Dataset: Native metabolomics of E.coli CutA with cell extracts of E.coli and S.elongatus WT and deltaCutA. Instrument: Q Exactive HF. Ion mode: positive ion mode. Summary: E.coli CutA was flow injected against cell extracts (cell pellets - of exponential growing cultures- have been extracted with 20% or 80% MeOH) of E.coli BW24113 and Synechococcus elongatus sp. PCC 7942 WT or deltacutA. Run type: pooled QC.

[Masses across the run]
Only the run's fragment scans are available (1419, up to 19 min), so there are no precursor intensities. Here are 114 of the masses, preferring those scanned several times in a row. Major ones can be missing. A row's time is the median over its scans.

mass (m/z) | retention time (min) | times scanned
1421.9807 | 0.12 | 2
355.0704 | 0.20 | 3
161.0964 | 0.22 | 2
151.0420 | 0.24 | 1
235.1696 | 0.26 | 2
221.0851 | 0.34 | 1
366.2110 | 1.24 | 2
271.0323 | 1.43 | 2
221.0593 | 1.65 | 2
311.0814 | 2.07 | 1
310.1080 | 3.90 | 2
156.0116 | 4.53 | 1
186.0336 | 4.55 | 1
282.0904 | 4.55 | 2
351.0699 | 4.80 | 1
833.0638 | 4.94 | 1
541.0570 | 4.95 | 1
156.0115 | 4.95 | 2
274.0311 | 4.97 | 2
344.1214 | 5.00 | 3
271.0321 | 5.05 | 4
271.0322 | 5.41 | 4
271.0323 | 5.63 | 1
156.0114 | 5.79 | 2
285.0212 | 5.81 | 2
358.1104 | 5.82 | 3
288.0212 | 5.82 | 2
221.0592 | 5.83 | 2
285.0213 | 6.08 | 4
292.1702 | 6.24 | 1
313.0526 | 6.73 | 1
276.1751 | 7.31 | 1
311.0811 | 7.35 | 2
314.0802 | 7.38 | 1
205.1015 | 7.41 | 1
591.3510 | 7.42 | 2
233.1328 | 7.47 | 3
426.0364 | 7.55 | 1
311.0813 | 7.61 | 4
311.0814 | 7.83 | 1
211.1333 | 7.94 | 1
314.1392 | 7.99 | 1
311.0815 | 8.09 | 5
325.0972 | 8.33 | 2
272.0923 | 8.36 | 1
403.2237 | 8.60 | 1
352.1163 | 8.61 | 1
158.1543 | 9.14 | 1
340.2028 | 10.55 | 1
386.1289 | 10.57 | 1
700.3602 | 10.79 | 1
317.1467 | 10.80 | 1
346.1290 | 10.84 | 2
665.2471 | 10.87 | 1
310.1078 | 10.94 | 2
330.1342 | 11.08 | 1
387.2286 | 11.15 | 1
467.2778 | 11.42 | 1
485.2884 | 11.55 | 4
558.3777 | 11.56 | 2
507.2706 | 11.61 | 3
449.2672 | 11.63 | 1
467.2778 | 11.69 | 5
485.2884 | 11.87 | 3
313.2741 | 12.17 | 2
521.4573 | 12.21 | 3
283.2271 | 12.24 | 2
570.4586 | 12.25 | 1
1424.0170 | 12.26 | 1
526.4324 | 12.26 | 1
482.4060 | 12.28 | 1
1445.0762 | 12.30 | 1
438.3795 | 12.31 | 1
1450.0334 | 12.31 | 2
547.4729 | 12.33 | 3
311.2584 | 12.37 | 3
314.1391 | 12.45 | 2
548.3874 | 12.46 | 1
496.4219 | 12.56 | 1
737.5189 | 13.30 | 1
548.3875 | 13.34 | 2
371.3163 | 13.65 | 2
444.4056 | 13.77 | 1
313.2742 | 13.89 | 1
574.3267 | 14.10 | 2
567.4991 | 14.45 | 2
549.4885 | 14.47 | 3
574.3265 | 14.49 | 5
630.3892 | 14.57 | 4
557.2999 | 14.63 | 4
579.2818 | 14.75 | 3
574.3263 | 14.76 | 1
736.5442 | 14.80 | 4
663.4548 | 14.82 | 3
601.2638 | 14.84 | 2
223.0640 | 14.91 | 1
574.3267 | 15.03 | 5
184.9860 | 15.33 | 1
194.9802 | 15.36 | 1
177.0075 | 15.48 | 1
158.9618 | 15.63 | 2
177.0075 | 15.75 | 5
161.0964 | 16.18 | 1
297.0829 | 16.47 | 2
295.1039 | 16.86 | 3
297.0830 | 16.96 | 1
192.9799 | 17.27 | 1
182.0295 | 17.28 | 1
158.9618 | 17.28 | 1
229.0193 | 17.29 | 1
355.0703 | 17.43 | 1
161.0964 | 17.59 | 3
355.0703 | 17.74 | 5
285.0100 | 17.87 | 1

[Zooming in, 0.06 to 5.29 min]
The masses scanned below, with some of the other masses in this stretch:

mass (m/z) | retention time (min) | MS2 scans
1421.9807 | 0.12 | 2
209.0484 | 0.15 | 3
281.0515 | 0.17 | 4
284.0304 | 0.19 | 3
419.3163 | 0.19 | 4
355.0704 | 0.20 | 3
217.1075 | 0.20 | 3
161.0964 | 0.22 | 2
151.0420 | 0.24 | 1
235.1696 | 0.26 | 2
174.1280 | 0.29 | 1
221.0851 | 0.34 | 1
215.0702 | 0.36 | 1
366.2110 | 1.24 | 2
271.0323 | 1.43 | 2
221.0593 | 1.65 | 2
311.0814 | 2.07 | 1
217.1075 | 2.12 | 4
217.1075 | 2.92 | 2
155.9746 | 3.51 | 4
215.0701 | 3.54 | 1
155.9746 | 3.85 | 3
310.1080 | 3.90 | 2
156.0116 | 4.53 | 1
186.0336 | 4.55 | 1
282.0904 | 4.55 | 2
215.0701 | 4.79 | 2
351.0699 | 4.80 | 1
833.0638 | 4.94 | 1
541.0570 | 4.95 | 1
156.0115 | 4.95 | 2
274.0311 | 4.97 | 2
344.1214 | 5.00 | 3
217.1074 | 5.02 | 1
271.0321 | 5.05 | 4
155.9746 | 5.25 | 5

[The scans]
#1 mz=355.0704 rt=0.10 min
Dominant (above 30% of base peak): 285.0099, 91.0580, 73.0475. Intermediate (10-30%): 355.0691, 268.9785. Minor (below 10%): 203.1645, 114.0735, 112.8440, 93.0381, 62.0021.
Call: Reads as siloxane background ion.

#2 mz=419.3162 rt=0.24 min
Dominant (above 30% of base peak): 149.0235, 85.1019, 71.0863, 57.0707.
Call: Fragments with one fitting formula: 149.0235 C8H5O3+, 85.1019 C6H13+. Possible markers: 149.0235 (phthalate).

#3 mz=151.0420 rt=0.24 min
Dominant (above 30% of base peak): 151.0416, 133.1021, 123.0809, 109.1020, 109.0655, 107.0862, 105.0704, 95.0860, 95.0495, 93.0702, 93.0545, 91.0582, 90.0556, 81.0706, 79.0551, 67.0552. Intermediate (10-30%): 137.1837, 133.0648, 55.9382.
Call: Fragments with one fitting formula: 93.0545 C3H9O3+, 90.0556 C3H8NO2+.

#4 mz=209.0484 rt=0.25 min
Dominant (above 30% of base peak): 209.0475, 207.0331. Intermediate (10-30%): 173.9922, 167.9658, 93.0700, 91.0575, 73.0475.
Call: Reads as siloxane background ion.

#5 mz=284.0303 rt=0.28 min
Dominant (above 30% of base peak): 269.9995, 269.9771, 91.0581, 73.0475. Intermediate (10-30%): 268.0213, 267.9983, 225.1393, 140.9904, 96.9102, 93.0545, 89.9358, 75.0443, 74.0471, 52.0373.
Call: Reads as inorganic or metal-containing ion. This scan alone may not settle the call.

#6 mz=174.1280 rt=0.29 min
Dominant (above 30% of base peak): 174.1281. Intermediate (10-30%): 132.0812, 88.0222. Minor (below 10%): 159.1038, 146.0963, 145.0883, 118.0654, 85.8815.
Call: C12H16N+; most likely C12H15N as [M+H]+. No structure assigned. This scan alone may not settle the call.
Peaks: 174.1281 C12H16N+ (precursor) | 146.0963 C10H12N+ (C2H4 lost) | 145.0883 C10H11N+• | 132.0812 C9H10N+ (C3H6 lost) | 118.0654 C8H8N+ (C4H8 lost)
Possible structures for C12H15N [M+H]+ (probability): 2,2,4-Trimethyl-1,2-dihydroquinoline, CC1=CC(C)(C)Nc2ccccc21 (0.46) | other (0.54)

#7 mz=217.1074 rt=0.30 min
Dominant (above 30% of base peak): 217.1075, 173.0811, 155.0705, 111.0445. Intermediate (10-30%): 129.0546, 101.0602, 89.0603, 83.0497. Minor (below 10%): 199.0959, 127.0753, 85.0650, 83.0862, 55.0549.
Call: Tentatively Lactone G (AA-DEG), O=C1CCCCC(=O)OCCOCCO1 (C10H16O5, [M+H]+).
Peaks: 217.1075 C10H17O5+ (precursor) | 173.0811 C8H13O4+ (C2H4O lost) | 155.0705 C8H11O3+ (C2H6O2 lost) | 129.0546 C6H9O3+ (C4H8O2 lost) | 127.0753 C7H11O2+ (C3H6O3 lost) | 111.0445 C6H7O2+ (C4H10O3 lost) | 101.0602 C5H9O2+ (C5H8O3 lost) | 89.0603 C4H9O2+ (C6H8O3 lost) | 83.0862 C6H11+ (C4H6O5 lost) | 83.0497 C5H7O+ (C5H10O4 lost) | 55.0549 C4H7+ (C6H10O5 lost)
Possible structures for C10H16O5 [M+H]+ (probability): Lactone G (AA-DEG), O=C1CCCCC(=O)OCCOCCO1 (0.62) | other (0.38)

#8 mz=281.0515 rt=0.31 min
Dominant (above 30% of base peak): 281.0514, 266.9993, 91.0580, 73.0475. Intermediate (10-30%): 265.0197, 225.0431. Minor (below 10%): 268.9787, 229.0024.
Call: Reads as siloxane background ion.

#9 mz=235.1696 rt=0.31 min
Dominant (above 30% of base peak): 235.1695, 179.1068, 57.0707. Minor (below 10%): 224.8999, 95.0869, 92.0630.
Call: Likely 3,5-Ditert-butyl-4-hydroxybenzaldehyde, CC(C)(C)c1cc(C=O)cc(C(C)(C)C)c1O (C15H22O2, [M+H]+).
Peaks: 235.1695 C15H23O2+ (precursor) | 179.1068 C11H15O2+ (*c1cc(C=O)cc(C(C)(C)C)c1O) | 57.0707 C4H9+ (*C(C)(C)C)
Possible structures for C15H22O2 [M+H]+ (probability): 3,5-Ditert-butyl-4-hydroxybenzaldehyde, CC(C)(C)c1cc(C=O)cc(C(C)(C)C)c1O (0.87) | 3,5-Di-tert-butylsalicylaldehyde, CC(C)(C)c1cc(C=O)c(O)c(C(C)(C)C)c1 (0.06) | other (0.07)

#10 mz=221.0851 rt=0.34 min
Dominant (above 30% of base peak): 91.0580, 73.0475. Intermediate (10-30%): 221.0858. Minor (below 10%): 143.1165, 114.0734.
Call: Reads as metal adduct ion.

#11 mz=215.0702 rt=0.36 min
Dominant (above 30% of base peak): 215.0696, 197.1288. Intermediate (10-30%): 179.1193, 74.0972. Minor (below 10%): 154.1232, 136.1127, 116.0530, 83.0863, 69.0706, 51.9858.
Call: Unassigned.

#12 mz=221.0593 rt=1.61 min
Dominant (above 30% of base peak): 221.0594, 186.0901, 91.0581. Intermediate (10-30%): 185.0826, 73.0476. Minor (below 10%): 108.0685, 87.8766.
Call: C10H10ClN4+; most likely C10H9ClN4 as [M+H]+. No structure assigned.
Peaks: 221.0594 C10H10ClN4+ (precursor) | 186.0901 C10H10N4+• | 185.0826 C10H9N4+ (HCl lost)
Possible structures for C10H9ClN4 [M+H]+ (probability): Nc1ccc(Nc2nccc(Cl)n2)cc1 (in silico) (0.17) | 4-N-(5-chloropyrimidin-2-yl)benzene-1,4-diamine, Nc1ccc(Nc2ncc(Cl)cn2)cc1 (0.12) | other (0.71)

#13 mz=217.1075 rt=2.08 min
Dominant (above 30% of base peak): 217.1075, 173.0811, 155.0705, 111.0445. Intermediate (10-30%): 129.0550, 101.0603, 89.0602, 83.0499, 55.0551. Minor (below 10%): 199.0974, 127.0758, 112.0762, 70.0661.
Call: Tentatively Lactone G (AA-DEG), O=C1CCCCC(=O)OCCOCCO1 (C10H16O5, [M+H]+).
Peaks: 217.1075 C10H17O5+ (precursor) | 199.0974 C10H15O4+ (H2O lost) | 173.0811 C8H13O4+ (C2H4O lost) | 155.0705 C8H11O3+ (C2H6O2 lost) | 129.0550 C6H9O3+ (C4H8O2 lost) | 127.0758 C7H11O2+ (C3H6O3 lost) | 111.0445 C6H7O2+ (C4H10O3 lost) | 101.0603 C5H9O2+ (C5H8O3 lost) | 89.0602 C4H9O2+ (C6H8O3 lost) | 83.0499 C5H7O+ (C5H10O4 lost) | 55.0551 C4H7+ (C6H10O5 lost)
Possible structures for C10H16O5 [M+H]+ (probability): Lactone G (AA-DEG), O=C1CCCCC(=O)OCCOCCO1 (0.62) | other (0.38)

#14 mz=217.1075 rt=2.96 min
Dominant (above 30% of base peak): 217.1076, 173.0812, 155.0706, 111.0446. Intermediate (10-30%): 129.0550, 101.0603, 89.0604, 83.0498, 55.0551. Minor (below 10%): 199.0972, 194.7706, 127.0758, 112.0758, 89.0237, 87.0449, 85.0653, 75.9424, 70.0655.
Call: Tentatively Lactone G (AA-DEG), O=C1CCCCC(=O)OCCOCCO1 (C10H16O5, [M+H]+).
Peaks: 217.1076 C10H17O5+ (precursor) | 199.0972 C10H15O4+ (H2O lost) | 173.0812 C8H13O4+ (C2H4O lost) | 155.0706 C8H11O3+ (C2H6O2 lost) | 129.0550 C6H9O3+ (C4H8O2 lost) | 127.0758 C7H11O2+ (C3H6O3 lost) | 111.0446 C6H7O2+ (C4H10O3 lost) | 101.0603 C5H9O2+ (C5H8O3 lost) | 89.0604 C4H9O2+ (C6H8O3 lost) | 85.0653 C5H9O+ (C5H8O4 lost) | 83.0498 C5H7O+ (C5H10O4 lost) | 55.0551 C4H7+ (C6H10O5 lost)
Possible structures for C10H16O5 [M+H]+ (probability): Lactone G (AA-DEG), O=C1CCCCC(=O)OCCOCCO1 (0.61) | other (0.39)

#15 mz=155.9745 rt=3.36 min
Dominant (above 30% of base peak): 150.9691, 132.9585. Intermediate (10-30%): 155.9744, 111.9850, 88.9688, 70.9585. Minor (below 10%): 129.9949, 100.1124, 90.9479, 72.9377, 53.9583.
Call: Reads as inorganic or metal-containing ion.

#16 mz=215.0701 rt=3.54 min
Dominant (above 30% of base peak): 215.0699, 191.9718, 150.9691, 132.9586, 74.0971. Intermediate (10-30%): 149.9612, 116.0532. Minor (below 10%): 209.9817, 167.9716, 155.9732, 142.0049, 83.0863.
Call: Fragments with one fitting formula: 74.0971 C4H12N+.

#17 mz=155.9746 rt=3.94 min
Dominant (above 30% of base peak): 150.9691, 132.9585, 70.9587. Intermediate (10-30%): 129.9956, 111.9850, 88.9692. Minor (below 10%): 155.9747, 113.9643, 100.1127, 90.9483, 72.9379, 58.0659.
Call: Reads as inorganic or metal-containing ion.

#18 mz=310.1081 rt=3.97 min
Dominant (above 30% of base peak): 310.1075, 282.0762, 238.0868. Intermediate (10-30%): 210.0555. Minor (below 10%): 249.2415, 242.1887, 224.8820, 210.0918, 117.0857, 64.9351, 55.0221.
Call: Ion formula probably C18H16NO4+.
Peaks: 310.1075 C18H16NO4+ (precursor) | 282.0762 C16H12NO4+ (C2H4 lost) | 238.0868 C15H12NO2+ (C3H4O2 lost) | 210.0918 C14H12NO+ (C4H4O3 lost) | 210.0555 C13H8NO2+ (C5H8O2 lost)

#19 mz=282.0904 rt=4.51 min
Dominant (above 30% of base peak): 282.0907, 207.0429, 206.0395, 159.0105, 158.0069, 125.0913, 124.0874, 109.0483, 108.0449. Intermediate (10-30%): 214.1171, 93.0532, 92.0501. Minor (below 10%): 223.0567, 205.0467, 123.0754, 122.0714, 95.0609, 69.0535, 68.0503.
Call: Fragments with one fitting formula: 124.0874 C6H10N3+, 122.0714 C6H8N3+, 108.0449 C6H6NO+, 92.0501 C6H6N+.

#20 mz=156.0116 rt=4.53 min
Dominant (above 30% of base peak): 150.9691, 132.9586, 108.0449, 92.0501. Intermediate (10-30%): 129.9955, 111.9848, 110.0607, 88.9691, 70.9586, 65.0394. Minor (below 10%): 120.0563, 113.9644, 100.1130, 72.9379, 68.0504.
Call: The ion is C6H6NO2S+. Some main peaks are unassigned, so the spectrum may be mixed.

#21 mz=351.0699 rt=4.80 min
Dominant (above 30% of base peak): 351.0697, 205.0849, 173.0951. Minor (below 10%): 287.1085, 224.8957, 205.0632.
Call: Unknown.

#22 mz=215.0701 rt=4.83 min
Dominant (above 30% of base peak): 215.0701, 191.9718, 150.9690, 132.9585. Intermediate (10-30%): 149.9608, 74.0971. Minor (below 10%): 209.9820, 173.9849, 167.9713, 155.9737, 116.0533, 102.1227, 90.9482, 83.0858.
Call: Fragments with one fitting formula: 74.0971 C4H12N+.

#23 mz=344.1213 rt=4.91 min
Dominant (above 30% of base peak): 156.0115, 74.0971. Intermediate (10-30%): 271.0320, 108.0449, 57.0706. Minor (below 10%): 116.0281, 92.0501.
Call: Fragments with one fitting formula: 108.0449 C6H6NO+, 92.0501 C6H6N+, 74.0971 C4H12N+.

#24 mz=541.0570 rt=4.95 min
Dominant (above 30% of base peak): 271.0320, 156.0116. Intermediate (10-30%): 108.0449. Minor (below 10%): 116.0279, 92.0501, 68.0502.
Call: Fragments with one fitting formula: 108.0449 C6H6NO+, 92.0501 C6H6N+.

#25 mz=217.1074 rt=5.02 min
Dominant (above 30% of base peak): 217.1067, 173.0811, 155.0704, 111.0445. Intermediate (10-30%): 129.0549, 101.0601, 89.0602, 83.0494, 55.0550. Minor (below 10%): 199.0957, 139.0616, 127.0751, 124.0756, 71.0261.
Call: Tentatively Lactone G (AA-DEG), O=C1CCCCC(=O)OCCOCCO1 (C10H16O5, [M+H]+).
Peaks: 217.1067 C10H17O5+ (precursor) | 173.0811 C8H13O4+ (C2H4O lost) | 155.0704 C8H11O3+ (C2H6O2 lost) | 139.0616 C4H11O5+ (C6H6 lost) | 129.0549 C6H9O3+ (C4H8O2 lost) | 127.0751 C7H11O2+ (C3H6O3 lost) | 111.0445 C6H7O2+ (C4H10O3 lost) | 101.0601 C5H9O2+ (C5H8O3 lost) | 89.0602 C4H9O2+ (C6H8O3 lost) | 83.0494 C5H7O+ (C5H10O4 lost) | 55.0550 C4H7+ (C6H10O5 lost)
Possible structures for C10H16O5 [M+H]+ (probability): Lactone G (AA-DEG), O=C1CCCCC(=O)OCCOCCO1 (0.61) | other (0.39)

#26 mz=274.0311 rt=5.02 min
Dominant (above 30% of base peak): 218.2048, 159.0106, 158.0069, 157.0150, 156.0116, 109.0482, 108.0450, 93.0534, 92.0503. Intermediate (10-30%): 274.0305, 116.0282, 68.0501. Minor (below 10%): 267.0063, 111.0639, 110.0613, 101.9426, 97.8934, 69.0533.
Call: Fragments with one fitting formula: 108.0450 C6H6NO+, 92.0503 C6H6N+, 68.0501 C4H6N+.

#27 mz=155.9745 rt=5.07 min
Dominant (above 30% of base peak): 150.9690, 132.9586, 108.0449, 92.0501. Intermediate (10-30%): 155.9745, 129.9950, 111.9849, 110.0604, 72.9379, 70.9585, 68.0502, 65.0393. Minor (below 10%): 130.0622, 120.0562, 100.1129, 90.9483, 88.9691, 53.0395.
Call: Reads as inorganic or metal-containing ion.

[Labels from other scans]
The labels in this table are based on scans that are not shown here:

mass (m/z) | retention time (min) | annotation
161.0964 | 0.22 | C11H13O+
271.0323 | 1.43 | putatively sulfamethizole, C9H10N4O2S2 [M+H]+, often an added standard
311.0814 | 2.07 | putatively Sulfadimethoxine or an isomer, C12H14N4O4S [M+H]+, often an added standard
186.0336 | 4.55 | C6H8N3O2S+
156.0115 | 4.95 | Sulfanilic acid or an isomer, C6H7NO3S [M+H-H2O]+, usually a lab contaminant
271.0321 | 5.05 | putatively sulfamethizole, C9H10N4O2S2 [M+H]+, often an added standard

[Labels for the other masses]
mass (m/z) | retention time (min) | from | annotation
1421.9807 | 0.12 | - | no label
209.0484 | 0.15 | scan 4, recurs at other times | probably a siloxane background ion (perhaps background, or a peak's tail)
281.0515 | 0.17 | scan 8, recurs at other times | probably a siloxane background ion (perhaps background, or a peak's tail)
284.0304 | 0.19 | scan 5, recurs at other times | probably an inorganic or metal-containing ion (perhaps background, or a peak's tail)
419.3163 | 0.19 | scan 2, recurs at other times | no label (perhaps background, or a peak's tail)
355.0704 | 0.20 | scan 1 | probably a siloxane background ion
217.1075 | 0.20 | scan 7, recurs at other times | tentatively Lactone G (AA-DEG), C10H16O5 [M+H]+, usually a lab contaminant (perhaps background, or a peak's tail)
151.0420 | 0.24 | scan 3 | no label
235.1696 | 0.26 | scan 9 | likely 3,5-Ditert-butyl-4-hydroxybenzaldehyde, C15H22O2 [M+H]+, usually a lab contaminant
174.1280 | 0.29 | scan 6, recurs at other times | probably C12H15N [M+H]+ (perhaps background, or a peak's tail)
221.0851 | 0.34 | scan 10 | probably a metal adduct ion
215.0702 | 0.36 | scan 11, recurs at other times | no label (perhaps background, or a peak's tail)
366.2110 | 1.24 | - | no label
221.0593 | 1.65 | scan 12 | probably C10H9ClN4 [M+H]+
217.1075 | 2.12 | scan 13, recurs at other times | tentatively Lactone G (AA-DEG), C10H16O5 [M+H]+, usually a lab contaminant (perhaps background, or a peak's tail)
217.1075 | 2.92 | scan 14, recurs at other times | tentatively Lactone G (AA-DEG), C10H16O5 [M+H]+, usually a lab contaminant (perhaps background, or a peak's tail)
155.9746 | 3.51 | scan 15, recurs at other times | probably an inorganic or metal-containing ion (perhaps background, or a peak's tail)
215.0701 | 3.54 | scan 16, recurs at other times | no label (perhaps background, or a peak's tail)
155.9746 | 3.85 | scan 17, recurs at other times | probably an inorganic or metal-containing ion (perhaps background, or a peak's tail)
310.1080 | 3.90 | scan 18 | tentatively C18H16NO4+
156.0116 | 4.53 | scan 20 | probably C6H6NO2S+ (the spectrum may be mixed)
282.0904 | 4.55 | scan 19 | no label
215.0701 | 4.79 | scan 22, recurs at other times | no label (perhaps background, or a peak's tail)
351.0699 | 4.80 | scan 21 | no label
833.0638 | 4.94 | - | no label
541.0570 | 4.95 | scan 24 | no label
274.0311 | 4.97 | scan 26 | no label
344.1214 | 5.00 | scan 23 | no label
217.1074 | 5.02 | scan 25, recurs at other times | tentatively Lactone G (AA-DEG), C10H16O5 [M+H]+, usually a lab contaminant (perhaps background, or a peak's tail)
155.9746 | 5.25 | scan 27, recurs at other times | probably an inorganic or metal-containing ion (perhaps background, or a peak's tail)